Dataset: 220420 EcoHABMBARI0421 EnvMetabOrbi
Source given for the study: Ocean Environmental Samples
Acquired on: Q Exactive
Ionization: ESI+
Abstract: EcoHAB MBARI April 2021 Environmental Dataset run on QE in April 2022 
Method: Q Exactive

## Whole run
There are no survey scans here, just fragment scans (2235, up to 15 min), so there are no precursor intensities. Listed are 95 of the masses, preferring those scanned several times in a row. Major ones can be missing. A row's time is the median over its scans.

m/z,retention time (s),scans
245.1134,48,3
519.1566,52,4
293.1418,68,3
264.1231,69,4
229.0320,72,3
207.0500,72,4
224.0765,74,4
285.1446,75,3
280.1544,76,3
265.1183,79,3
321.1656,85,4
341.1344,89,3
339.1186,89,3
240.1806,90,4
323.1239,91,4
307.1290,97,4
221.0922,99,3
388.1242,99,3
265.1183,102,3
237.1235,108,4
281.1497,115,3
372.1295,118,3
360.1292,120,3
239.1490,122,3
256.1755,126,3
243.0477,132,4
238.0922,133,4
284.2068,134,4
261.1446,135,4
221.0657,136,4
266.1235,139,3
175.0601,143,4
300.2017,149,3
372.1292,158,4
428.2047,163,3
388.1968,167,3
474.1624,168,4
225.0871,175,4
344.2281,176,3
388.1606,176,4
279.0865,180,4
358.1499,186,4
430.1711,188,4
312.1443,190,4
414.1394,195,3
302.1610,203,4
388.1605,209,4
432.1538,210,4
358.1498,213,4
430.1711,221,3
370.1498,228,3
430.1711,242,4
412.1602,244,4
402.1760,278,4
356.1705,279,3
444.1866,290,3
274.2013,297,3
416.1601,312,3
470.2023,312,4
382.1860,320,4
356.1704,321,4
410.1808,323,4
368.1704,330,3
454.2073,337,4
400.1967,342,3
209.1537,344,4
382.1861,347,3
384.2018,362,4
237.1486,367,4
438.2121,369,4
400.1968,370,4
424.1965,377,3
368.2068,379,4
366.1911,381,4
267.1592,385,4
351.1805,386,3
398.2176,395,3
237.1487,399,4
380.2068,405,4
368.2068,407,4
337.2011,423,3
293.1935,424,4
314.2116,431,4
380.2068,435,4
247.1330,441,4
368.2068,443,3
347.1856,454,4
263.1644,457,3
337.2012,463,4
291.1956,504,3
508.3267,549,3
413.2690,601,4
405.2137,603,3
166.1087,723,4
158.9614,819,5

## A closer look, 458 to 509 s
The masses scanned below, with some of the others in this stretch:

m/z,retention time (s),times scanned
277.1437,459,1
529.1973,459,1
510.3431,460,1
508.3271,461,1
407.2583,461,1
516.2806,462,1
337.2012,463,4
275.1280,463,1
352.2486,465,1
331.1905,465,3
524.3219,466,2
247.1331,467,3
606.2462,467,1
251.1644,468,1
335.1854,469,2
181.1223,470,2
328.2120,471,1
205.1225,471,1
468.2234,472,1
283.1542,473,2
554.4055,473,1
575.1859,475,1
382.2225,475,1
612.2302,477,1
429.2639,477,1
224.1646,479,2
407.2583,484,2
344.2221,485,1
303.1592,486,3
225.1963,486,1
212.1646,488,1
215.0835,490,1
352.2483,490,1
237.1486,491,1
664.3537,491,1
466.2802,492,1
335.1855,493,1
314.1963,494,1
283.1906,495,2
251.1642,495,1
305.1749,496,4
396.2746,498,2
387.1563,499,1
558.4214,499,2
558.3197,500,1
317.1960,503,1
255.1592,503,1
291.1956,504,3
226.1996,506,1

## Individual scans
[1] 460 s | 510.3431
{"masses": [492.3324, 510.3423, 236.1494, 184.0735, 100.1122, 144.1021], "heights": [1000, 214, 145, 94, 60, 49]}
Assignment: Likely formula C28H47NO7 ([M+H]+, ion C28H48NO7+). Estimated probability 0.87.
Annotated peaks: 510.3423 C28H48NO7+ precursor | 492.3324 C28H46NO6+ (H2O lost) | 236.1494 C10H22NO5+ | 144.1021 C7H14NO2+ | 100.1122 C6H14N+

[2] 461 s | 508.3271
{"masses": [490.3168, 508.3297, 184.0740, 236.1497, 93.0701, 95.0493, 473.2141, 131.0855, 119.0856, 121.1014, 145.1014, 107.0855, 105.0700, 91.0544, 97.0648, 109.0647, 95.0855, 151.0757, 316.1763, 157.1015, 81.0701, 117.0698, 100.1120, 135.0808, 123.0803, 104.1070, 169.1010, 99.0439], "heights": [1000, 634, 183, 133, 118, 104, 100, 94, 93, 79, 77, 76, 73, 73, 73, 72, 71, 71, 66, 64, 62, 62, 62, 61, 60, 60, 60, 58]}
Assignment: The ion is C28H46NO7+. Estimated probability 0.98.
Annotated peaks: 508.3297 C28H46NO7+ precursor | 490.3168 C28H44NO6+ (H2O lost) | 316.1763 C15H26NO6+ | 236.1497 C10H22NO5+ | 169.1010 C13H13+ | 157.1015 C12H13+ | 151.0757 C9H11O2+ | 145.1014 C11H13+ | 135.0808 C9H11O+ | 131.0855 C10H11+ | 123.0803 C8H11O+ | 121.1014 C9H13+ | 119.0856 C9H11+ | 117.0698 C9H9+ | 109.0647 C7H9O+ | 107.0855 C8H11+ | 105.0700 C8H9+ | 104.1070 C5H14NO+ | 100.1120 C6H14N+ | 99.0439 C5H7O2+ | 97.0648 C6H9O+ | 95.0855 C7H11+ | 95.0493 C6H7O+ | 93.0701 C7H9+ | 91.0544 C7H7+ | 81.0701 C6H9+

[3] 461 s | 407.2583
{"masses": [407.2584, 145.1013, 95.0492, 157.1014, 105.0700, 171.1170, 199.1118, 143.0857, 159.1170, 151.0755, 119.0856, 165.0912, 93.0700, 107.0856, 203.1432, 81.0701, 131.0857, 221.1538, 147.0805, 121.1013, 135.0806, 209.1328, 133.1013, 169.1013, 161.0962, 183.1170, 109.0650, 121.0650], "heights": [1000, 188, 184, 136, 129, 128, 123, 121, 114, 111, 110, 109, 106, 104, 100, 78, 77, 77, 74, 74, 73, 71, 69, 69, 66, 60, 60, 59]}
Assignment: Best ion formula, uncertain: C27H35O3+. Estimated probability 0.84.
Annotated peaks: 407.2584 C27H35O3+ precursor | 221.1538 C14H21O2+ | 209.1328 C16H17+ | 203.1432 C14H19O+ | 199.1118 C14H15O+ | 183.1170 C14H15+ | 171.1170 C13H15+ | 169.1013 C13H13+ | 165.0912 C10H13O2+ | 161.0962 C11H13O+ | 159.1170 C12H15+ | 157.1014 C12H13+ | 151.0755 C9H11O2+ | 147.0805 C10H11O+ | 145.1013 C11H13+ | 143.0857 C11H11+ | 135.0806 C9H11O+ | 133.1013 C10H13+ | 131.0857 C10H11+ | 121.1013 C9H13+ | 121.0650 C8H9O+ | 119.0856 C9H11+ | 109.0650 C7H9O+ | 107.0856 C8H11+ | 105.0700 C8H9+ | 95.0492 C6H7O+ | 93.0700 C7H9+ | 81.0701 C6H9+

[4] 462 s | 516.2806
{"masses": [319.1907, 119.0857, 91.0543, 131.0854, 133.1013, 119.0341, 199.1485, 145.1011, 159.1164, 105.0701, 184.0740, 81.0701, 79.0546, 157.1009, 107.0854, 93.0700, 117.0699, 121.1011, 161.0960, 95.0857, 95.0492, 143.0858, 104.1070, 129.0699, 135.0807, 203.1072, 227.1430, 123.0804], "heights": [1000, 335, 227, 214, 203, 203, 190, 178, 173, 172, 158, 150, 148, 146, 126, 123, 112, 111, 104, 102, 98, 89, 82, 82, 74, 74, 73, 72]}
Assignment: Likely formula C25H38O10 ([M+NH4]+, ion C25H42NO10+). Estimated probability 0.95.
Annotated peaks: 319.1907 C19H27O4+ | 227.1430 C16H19O+ | 203.1072 C13H15O2+ | 199.1485 C15H19+ | 161.0960 C11H13O+ | 159.1164 C12H15+ | 157.1009 C12H13+ | 145.1011 C11H13+ | 143.0858 C11H11+ | 135.0807 C9H11O+ | 133.1013 C10H13+ | 131.0854 C10H11+ | 129.0699 C10H9+ | 123.0804 C8H11O+ | 121.1011 C9H13+ | 119.0857 C9H11+ | 119.0341 C4H7O4+ | 117.0699 C9H9+ | 107.0854 C8H11+ | 105.0701 C8H9+ | 95.0857 C7H11+ | 95.0492 C6H7O+ | 93.0700 C7H9+ | 91.0543 C7H7+ | 81.0701 C6H9+ | 79.0546 C6H7+

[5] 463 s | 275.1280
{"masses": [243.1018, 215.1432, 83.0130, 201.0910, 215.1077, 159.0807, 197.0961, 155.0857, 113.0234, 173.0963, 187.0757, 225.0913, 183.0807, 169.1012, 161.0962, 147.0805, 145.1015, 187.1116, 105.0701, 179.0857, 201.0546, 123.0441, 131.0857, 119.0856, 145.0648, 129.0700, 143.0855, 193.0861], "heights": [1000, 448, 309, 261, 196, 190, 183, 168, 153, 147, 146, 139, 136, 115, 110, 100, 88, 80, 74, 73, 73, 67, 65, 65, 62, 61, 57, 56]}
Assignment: The ion is C16H19O4+. Estimated probability 1.00.
Annotated peaks: 243.1018 C15H15O3+ (CH4O lost) | 225.0913 C15H13O2+ | 215.1077 C14H15O2+ (C2H4O2 lost) | 201.0910 C13H13O2+ (C3H6O2 lost) | 201.0546 C12H9O3+ (C4H10O lost) | 197.0961 C14H13O+ (C2H6O3 lost) | 193.0861 C11H13O3+ (C5H6O lost) | 187.1116 C13H15O+ (C3H4O3 lost) | 187.0757 C12H11O2+ (C4H8O2 lost) | 183.0807 C13H11O+ (C3H8O3 lost) | 179.0857 C14H11+ | 173.0963 C12H13O+ | 169.1012 C13H13+ | 161.0962 C11H13O+ | 159.0807 C11H11O+ | 155.0857 C12H11+ | 147.0805 C10H11O+ | 145.1015 C11H13+ | 145.0648 C10H9O+ | 143.0855 C11H11+ | 131.0857 C10H11+ | 129.0700 C10H9+ | 123.0441 C7H7O2+ | 119.0856 C9H11+ | 113.0234 C5H5O3+ | 105.0701 C8H9+ | 83.0130 C4H3O2+

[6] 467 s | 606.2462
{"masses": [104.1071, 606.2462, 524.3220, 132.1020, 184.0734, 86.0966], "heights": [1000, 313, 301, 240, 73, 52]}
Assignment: By mass alone: 132.1020 C6H14NO2+, 104.1071 C5H14NO+, 86.0966 C5H12N+. Often a marker: 104.1071 (choline); isomers are possible.

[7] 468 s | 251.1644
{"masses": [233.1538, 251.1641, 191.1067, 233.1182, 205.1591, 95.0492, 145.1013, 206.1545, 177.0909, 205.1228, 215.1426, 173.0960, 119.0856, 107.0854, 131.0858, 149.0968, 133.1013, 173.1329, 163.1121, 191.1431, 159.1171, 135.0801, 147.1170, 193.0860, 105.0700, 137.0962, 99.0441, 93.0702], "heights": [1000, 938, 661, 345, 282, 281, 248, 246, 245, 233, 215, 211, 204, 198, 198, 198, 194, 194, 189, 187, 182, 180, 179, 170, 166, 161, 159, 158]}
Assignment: Likely formula C15H22O3 ([M+H]+, ion C15H23O3+). Estimated probability 0.89.
Annotated peaks: 251.1641 C15H23O3+ precursor | 233.1538 C15H21O2+ (H2O lost) | 215.1426 C15H19O+ (2 H2O lost) | 205.1591 C14H21O+ (CH2O2 lost) | 205.1228 C13H17O2+ (C2H6O lost) | 193.0860 C11H13O3+ (C4H10 lost) | 191.1431 C13H19O+ (C2H4O2 lost) | 191.1067 C12H15O2+ (C3H8O lost) | 177.0909 C11H13O2+ (C4H10O lost) | 173.1329 C13H17+ (C2H6O3 lost) | 173.0960 C12H13O+ | 163.1121 C11H15O+ (C4H8O2 lost) | 159.1171 C12H15+ (C3H8O3 lost) | 149.0968 C10H13O+ | 147.1170 C11H15+ | 145.1013 C11H13+ | 137.0962 C9H13O+ | 135.0801 C9H11O+ | 133.1013 C10H13+ | 131.0858 C10H11+ | 119.0856 C9H11+ | 107.0854 C8H11+ | 105.0700 C8H9+ | 99.0441 C5H7O2+ | 95.0492 C6H7O+ | 93.0702 C7H9+

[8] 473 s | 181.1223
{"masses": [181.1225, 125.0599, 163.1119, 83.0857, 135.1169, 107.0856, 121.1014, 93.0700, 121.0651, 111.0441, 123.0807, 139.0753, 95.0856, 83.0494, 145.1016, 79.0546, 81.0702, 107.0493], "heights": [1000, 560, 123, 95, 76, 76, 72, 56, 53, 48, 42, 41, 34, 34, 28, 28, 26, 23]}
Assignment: The ion is C11H17O2+. Estimated probability 1.00.
Annotated peaks: 181.1225 C11H17O2+ precursor | 163.1119 C11H15O+ (H2O lost) | 145.1016 C11H13+ (2 H2O lost) | 139.0753 C8H11O2+ (C3H6 lost) | 135.1169 C10H15+ (CH2O2 lost) | 125.0599 C7H9O2+ (C4H8 lost) | 123.0807 C8H11O+ (C3H6O lost) | 121.1014 C9H13+ (C2H4O2 lost) | 121.0651 C8H9O+ (C3H8O lost) | 111.0441 C6H7O2+ (C5H10 lost) | 107.0856 C8H11+ (C3H6O2 lost) | 107.0493 C7H7O+ (C4H10O lost) | 95.0856 C7H11+ (C4H6O2 lost) | 93.0700 C7H9+ (C4H8O2 lost) | 83.0857 C6H11+ (C5H6O2 lost) | 83.0494 C5H7O+ (C6H10O lost) | 81.0702 C6H9+ | 79.0546 C6H7+

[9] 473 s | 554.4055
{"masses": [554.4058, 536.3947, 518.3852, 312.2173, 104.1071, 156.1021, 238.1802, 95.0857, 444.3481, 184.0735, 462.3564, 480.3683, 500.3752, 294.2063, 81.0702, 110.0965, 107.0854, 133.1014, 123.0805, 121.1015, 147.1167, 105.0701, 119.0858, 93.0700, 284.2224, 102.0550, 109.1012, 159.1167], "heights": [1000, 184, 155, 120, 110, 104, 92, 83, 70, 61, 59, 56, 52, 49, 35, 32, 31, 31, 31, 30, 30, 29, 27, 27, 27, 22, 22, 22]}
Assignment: Ion C31H56NO7+; neutral C31H55NO7, RDBE 5; structure open.
Annotated peaks: 554.4058 C31H56NO7+ precursor | 536.3947 C31H54NO6+ (H2O lost) | 518.3852 C31H52NO5+ (2 H2O lost) | 500.3752 C31H50NO4+ (3 H2O lost) | 480.3683 C28H50NO5+ (C3H6O2 lost) | 444.3481 C28H46NO3+ | 312.2173 C17H30NO4+ | 294.2063 C17H28NO3+ | 284.2224 C16H30NO3+ | 238.1802 C14H24NO2+ | 159.1167 C12H15+ | 156.1021 C8H14NO2+ | 147.1167 C11H15+ | 133.1014 C10H13+ | 123.0805 C8H11O+ | 121.1015 C9H13+ | 119.0858 C9H11+ | 110.0965 C7H12N+ | 109.1012 C8H13+ | 107.0854 C8H11+ | 105.0701 C8H9+ | 104.1071 C5H14NO+ | 102.0550 C4H8NO2+ | 95.0857 C7H11+ | 93.0700 C7H9+ | 81.0702 C6H9+

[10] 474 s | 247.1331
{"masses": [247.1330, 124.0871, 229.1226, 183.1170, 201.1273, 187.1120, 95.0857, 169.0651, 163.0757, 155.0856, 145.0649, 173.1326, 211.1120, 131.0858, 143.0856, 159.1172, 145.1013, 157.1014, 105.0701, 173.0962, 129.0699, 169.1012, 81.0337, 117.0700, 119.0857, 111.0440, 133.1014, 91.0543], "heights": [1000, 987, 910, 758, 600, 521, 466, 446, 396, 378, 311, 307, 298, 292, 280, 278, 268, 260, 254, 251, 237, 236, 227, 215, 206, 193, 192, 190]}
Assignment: The ion is C15H19O3+. Estimated probability 1.00.
Annotated peaks: 247.1330 C15H19O3+ precursor | 229.1226 C15H17O2+ (H2O lost) | 211.1120 C15H15O+ (2 H2O lost) | 201.1273 C14H17O+ (CH2O2 lost) | 187.1120 C13H15O+ (C2H4O2 lost) | 183.1170 C14H15+ (CH2O2 + H2O lost) | 173.1326 C13H17+ (C2H2O3 lost) | 173.0962 C12H13O+ (C3H6O2 lost) | 169.1012 C13H13+ (C2H6O3 lost) | 169.0651 C12H9O+ | 163.0757 C10H11O2+ (C5H8O lost) | 159.1172 C12H15+ (C3H4O3 lost) | 157.1014 C12H13+ (C3H6O3 lost) | 155.0856 C12H11+ (C3H8O3 lost) | 145.1013 C11H13+ | 145.0649 C10H9O+ | 143.0856 C11H11+ | 133.1014 C10H13+ | 131.0858 C10H11+ | 129.0699 C10H9+ | 119.0857 C9H11+ | 117.0700 C9H9+ | 111.0440 C6H7O2+ | 105.0701 C8H9+ | 95.0857 C7H11+ | 91.0543 C7H7+ | 81.0337 C5H5O+
Ranked candidates: Zaluzanin C, C=C1C(=O)OC2C1CCC(=C)C1CC(O)C(=C)C12 as [M+H]+: 0.16 | C=C1CC2OC(=O)C(=C)C2C(O)C=C(C)CCC1O as [M+H-H2O]+: 0.04 | C=C1C(=O)OC2C1CCC(C)C(CCC(=O)O)C2(C)O as [M+H-2H2O]+: 0.04 | Annuolide C, C=C1C(=O)OC2C1CC(O)C(=C)C1CCC(=C)C12 as [M+H]+: 0.03 | none of these: 0.73

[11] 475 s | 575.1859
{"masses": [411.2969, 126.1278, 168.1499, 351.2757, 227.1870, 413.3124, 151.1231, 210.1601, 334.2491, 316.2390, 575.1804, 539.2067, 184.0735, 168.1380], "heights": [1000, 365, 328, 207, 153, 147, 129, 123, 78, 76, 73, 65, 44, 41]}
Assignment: By mass alone: 168.1499 C9H18N3+, 151.1231 C9H15N2+, 126.1278 C8H16N+.

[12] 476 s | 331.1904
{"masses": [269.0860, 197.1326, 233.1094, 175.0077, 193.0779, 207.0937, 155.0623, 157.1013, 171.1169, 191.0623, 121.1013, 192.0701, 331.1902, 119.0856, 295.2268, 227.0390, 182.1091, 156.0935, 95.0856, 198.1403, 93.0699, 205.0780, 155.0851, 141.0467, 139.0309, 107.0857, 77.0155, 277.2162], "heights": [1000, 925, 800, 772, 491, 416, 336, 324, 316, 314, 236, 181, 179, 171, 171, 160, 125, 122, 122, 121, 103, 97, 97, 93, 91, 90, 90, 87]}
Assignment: The ion is C20H27O4+. This scan alone may not settle the call. Much of the strong signal is not assigned to this ion.

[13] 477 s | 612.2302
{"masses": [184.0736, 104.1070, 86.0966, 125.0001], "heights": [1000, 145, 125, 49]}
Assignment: Tentative formulas, best first: C28H38NO14+, score 0.24. By mass alone: 104.1070 C5H14NO+, 86.0966 C5H12N+.

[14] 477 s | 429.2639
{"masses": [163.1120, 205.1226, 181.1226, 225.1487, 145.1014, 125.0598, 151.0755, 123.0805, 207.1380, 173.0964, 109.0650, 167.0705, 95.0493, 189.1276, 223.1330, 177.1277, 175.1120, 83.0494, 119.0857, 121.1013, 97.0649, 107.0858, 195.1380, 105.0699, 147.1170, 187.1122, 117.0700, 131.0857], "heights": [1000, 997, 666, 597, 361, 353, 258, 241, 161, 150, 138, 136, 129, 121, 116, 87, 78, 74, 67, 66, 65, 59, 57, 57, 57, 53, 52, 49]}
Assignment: Best ion formula, uncertain: C26H37O5+. Estimated probability 0.65.
Annotated peaks: 225.1487 C13H21O3+ | 223.1330 C13H19O3+ | 207.1380 C13H19O2+ | 205.1226 C13H17O2+ | 195.1380 C12H19O2+ | 189.1276 C13H17O+ | 187.1122 C13H15O+ | 181.1226 C11H17O2+ | 177.1277 C12H17O+ | 175.1120 C12H15O+ | 173.0964 C12H13O+ | 167.0705 C9H11O3+ | 163.1120 C11H15O+ | 151.0755 C9H11O2+ | 147.1170 C11H15+ | 145.1014 C11H13+ | 131.0857 C10H11+ | 125.0598 C7H9O2+ | 123.0805 C8H11O+ | 121.1013 C9H13+ | 119.0857 C9H11+ | 117.0700 C9H9+ | 109.0650 C7H9O+ | 107.0858 C8H11+ | 105.0699 C8H9+ | 97.0649 C6H9O+ | 95.0493 C6H7O+ | 83.0494 C5H7O+

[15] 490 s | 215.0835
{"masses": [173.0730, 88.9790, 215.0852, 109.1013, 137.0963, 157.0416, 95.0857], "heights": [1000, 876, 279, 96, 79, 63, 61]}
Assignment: Likely formula C11H15ClO2 ([M+H]+, ion C11H16ClO2+). Estimated probability 0.86.
Annotated peaks: 215.0852 C11H16ClO2+ precursor | 173.0730 C9H14ClO+ (C2H2O lost) | 157.0416 C8H10ClO+ (C3H6O lost) | 137.0963 C9H13O+ (C2H3ClO lost) | 109.1013 C8H13+ | 95.0857 C7H11+ | 88.9790 C3H2ClO+

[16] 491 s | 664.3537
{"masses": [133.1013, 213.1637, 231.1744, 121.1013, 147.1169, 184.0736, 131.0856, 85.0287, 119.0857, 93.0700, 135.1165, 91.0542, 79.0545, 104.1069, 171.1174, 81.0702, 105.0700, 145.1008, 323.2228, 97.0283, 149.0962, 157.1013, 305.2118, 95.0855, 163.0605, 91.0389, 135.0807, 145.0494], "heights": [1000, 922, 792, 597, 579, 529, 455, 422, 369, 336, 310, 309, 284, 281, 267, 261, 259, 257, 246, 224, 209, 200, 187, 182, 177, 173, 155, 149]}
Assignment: Tentative formulas, best first: C31H54NO14+, score 0.83. Assuming C31H54NO14+: fragment formulas: 323.2228 C19H31O4+, 305.2118 C19H29O3+, 231.1744 C16H23O+, 213.1637 C16H21+, 171.1174 C13H15+, 163.0605 C6H11O5+, 157.1013 C12H13+, 149.0962 C10H13O+, 147.1169 C11H15+, 145.1008 C11H13+, 145.0494 C6H9O4+, 135.1165 C10H15+, 135.0807 C9H11O+, 133.1013 C10H13+, 131.0856 C10H11+, 121.1013 C9H13+, 119.0857 C9H11+, 105.0700 C8H9+, 97.0283 C5H5O2+, 95.0855 C7H11+, 93.0700 C7H9+, 91.0542 C7H7+, 91.0389 C3H7O3+, 85.0287 C4H5O2+, 81.0702 C6H9+, 79.0545 C6H7+.

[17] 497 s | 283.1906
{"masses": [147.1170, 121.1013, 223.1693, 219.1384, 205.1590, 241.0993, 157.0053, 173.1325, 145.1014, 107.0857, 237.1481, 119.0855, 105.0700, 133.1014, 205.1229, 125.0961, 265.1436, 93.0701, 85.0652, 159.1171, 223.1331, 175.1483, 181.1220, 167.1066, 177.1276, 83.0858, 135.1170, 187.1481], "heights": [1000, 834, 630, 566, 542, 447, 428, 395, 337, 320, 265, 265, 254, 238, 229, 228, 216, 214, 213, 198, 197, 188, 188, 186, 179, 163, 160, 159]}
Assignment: Likely formula C16H26O4 ([M+H]+, ion C16H27O4+). Estimated probability 0.80.
Annotated peaks: 237.1481 C14H21O3+ (C2H6O lost) | 223.1693 C14H23O2+ (C2H4O2 lost) | 223.1331 C13H19O3+ (C3H8O lost) | 219.1384 C14H19O2+ | 205.1590 C14H21O+ (C2H6O3 lost) | 205.1229 C13H17O2+ | 187.1481 C14H19+ | 181.1220 C11H17O2+ | 177.1276 C12H17O+ | 175.1483 C13H19+ | 173.1325 C13H17+ | 167.1066 C10H15O2+ | 147.1170 C11H15+ | 145.1014 C11H13+ | 135.1170 C10H15+ | 133.1014 C10H13+ | 125.0961 C8H13O+ | 121.1013 C9H13+ | 119.0855 C9H11+ | 107.0857 C8H11+ | 105.0700 C8H9+ | 93.0701 C7H9+ | 85.0652 C5H9O+ | 83.0858 C6H11+

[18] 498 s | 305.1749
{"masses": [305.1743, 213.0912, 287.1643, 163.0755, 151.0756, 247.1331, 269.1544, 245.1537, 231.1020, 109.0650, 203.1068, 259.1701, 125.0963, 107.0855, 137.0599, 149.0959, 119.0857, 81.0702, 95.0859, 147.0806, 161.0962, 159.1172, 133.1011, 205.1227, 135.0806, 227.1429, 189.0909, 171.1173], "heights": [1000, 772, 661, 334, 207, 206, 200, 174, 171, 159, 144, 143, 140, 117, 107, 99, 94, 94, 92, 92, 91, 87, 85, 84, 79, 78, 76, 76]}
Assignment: The ion is C18H25O4+. Estimated probability 1.00.
Annotated peaks: 305.1743 C18H25O4+ precursor | 287.1643 C18H23O3+ (H2O lost) | 269.1544 C18H21O2+ (2 H2O lost) | 259.1701 C17H23O2+ (CH2O2 lost) | 247.1331 C15H19O3+ (C3H6O lost) | 245.1537 C16H21O2+ (C2H4O2 lost) | 231.1020 C14H15O3+ (C4H10O lost) | 227.1429 C16H19O+ (C2H6O3 lost) | 205.1227 C13H17O2+ | 203.1068 C13H15O2+ | 189.0909 C12H13O2+ | 171.1173 C13H15+ | 163.0755 C10H11O2+ | 161.0962 C11H13O+ | 159.1172 C12H15+ | 151.0756 C9H11O2+ | 149.0959 C10H13O+ | 147.0806 C10H11O+ | 137.0599 C8H9O2+ | 135.0806 C9H11O+ | 133.1011 C10H13+ | 125.0963 C8H13O+ | 119.0857 C9H11+ | 109.0650 C7H9O+ | 107.0855 C8H11+ | 95.0859 C7H11+ | 81.0702 C6H9+

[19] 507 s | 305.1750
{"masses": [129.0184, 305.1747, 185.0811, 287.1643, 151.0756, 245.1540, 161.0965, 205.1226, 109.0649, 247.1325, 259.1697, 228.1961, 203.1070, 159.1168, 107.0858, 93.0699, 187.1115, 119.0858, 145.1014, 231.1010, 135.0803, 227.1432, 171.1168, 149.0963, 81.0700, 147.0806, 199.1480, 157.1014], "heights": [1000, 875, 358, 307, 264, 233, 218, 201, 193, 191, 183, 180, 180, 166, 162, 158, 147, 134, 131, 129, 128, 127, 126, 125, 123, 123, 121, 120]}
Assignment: The ion is C18H25O4+. Estimated probability 0.98.
Annotated peaks: 305.1747 C18H25O4+ precursor | 287.1643 C18H23O3+ (H2O lost) | 259.1697 C17H23O2+ (CH2O2 lost) | 247.1325 C15H19O3+ (C3H6O lost) | 245.1540 C16H21O2+ (C2H4O2 lost) | 231.1010 C14H15O3+ (C4H10O lost) | 227.1432 C16H19O+ (C2H6O3 lost) | 205.1226 C13H17O2+ | 203.1070 C13H15O2+ | 199.1480 C15H19+ | 187.1115 C13H15O+ | 185.0811 C9H13O4+ | 171.1168 C13H15+ | 161.0965 C11H13O+ | 159.1168 C12H15+ | 157.1014 C12H13+ | 151.0756 C9H11O2+ | 149.0963 C10H13O+ | 147.0806 C10H11O+ | 145.1014 C11H13+ | 135.0803 C9H11O+ | 129.0184 C5H5O4+ | 119.0858 C9H11+ | 109.0649 C7H9O+ | 107.0858 C8H11+ | 93.0699 C7H9+ | 81.0700 C6H9+

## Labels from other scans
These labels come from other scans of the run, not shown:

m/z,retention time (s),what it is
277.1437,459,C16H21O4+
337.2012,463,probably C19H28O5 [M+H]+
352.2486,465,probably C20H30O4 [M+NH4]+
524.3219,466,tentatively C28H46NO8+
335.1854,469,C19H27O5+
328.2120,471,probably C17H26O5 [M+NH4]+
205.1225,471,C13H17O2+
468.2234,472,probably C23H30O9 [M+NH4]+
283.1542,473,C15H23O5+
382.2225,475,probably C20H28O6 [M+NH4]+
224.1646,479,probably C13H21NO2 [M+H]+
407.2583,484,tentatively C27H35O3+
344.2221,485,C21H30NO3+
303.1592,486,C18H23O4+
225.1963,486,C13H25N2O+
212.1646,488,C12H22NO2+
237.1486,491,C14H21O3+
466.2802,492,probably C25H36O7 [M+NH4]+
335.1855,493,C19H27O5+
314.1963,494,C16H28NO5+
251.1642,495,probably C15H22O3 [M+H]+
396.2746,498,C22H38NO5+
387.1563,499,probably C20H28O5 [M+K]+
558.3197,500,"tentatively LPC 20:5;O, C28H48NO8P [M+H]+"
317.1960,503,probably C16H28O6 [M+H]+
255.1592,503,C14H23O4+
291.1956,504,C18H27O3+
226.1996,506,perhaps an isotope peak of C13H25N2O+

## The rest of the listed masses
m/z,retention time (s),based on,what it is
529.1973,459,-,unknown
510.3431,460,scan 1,probably C28H47NO7 [M+H]+
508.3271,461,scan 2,C28H46NO7+
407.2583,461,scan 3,tentatively C27H35O3+
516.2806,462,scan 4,probably C25H38O10 [M+NH4]+
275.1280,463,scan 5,C16H19O4+
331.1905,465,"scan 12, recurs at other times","probably C20H27O4+ (the spectrum may be mixed) (perhaps background, or a peak's tail)"
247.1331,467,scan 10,C15H19O3+
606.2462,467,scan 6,unknown
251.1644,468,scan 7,probably C15H22O3 [M+H]+
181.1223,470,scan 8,C11H17O2+
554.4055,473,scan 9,C31H56NO7+
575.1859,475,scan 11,unknown
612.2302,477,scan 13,unknown
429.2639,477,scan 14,tentatively C26H37O5+
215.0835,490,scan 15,probably C11H15ClO2 [M+H]+
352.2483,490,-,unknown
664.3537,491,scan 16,unknown
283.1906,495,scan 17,probably C16H26O4 [M+H]+
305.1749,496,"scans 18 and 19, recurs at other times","C18H25O4+ (perhaps background, or a peak's tail)"
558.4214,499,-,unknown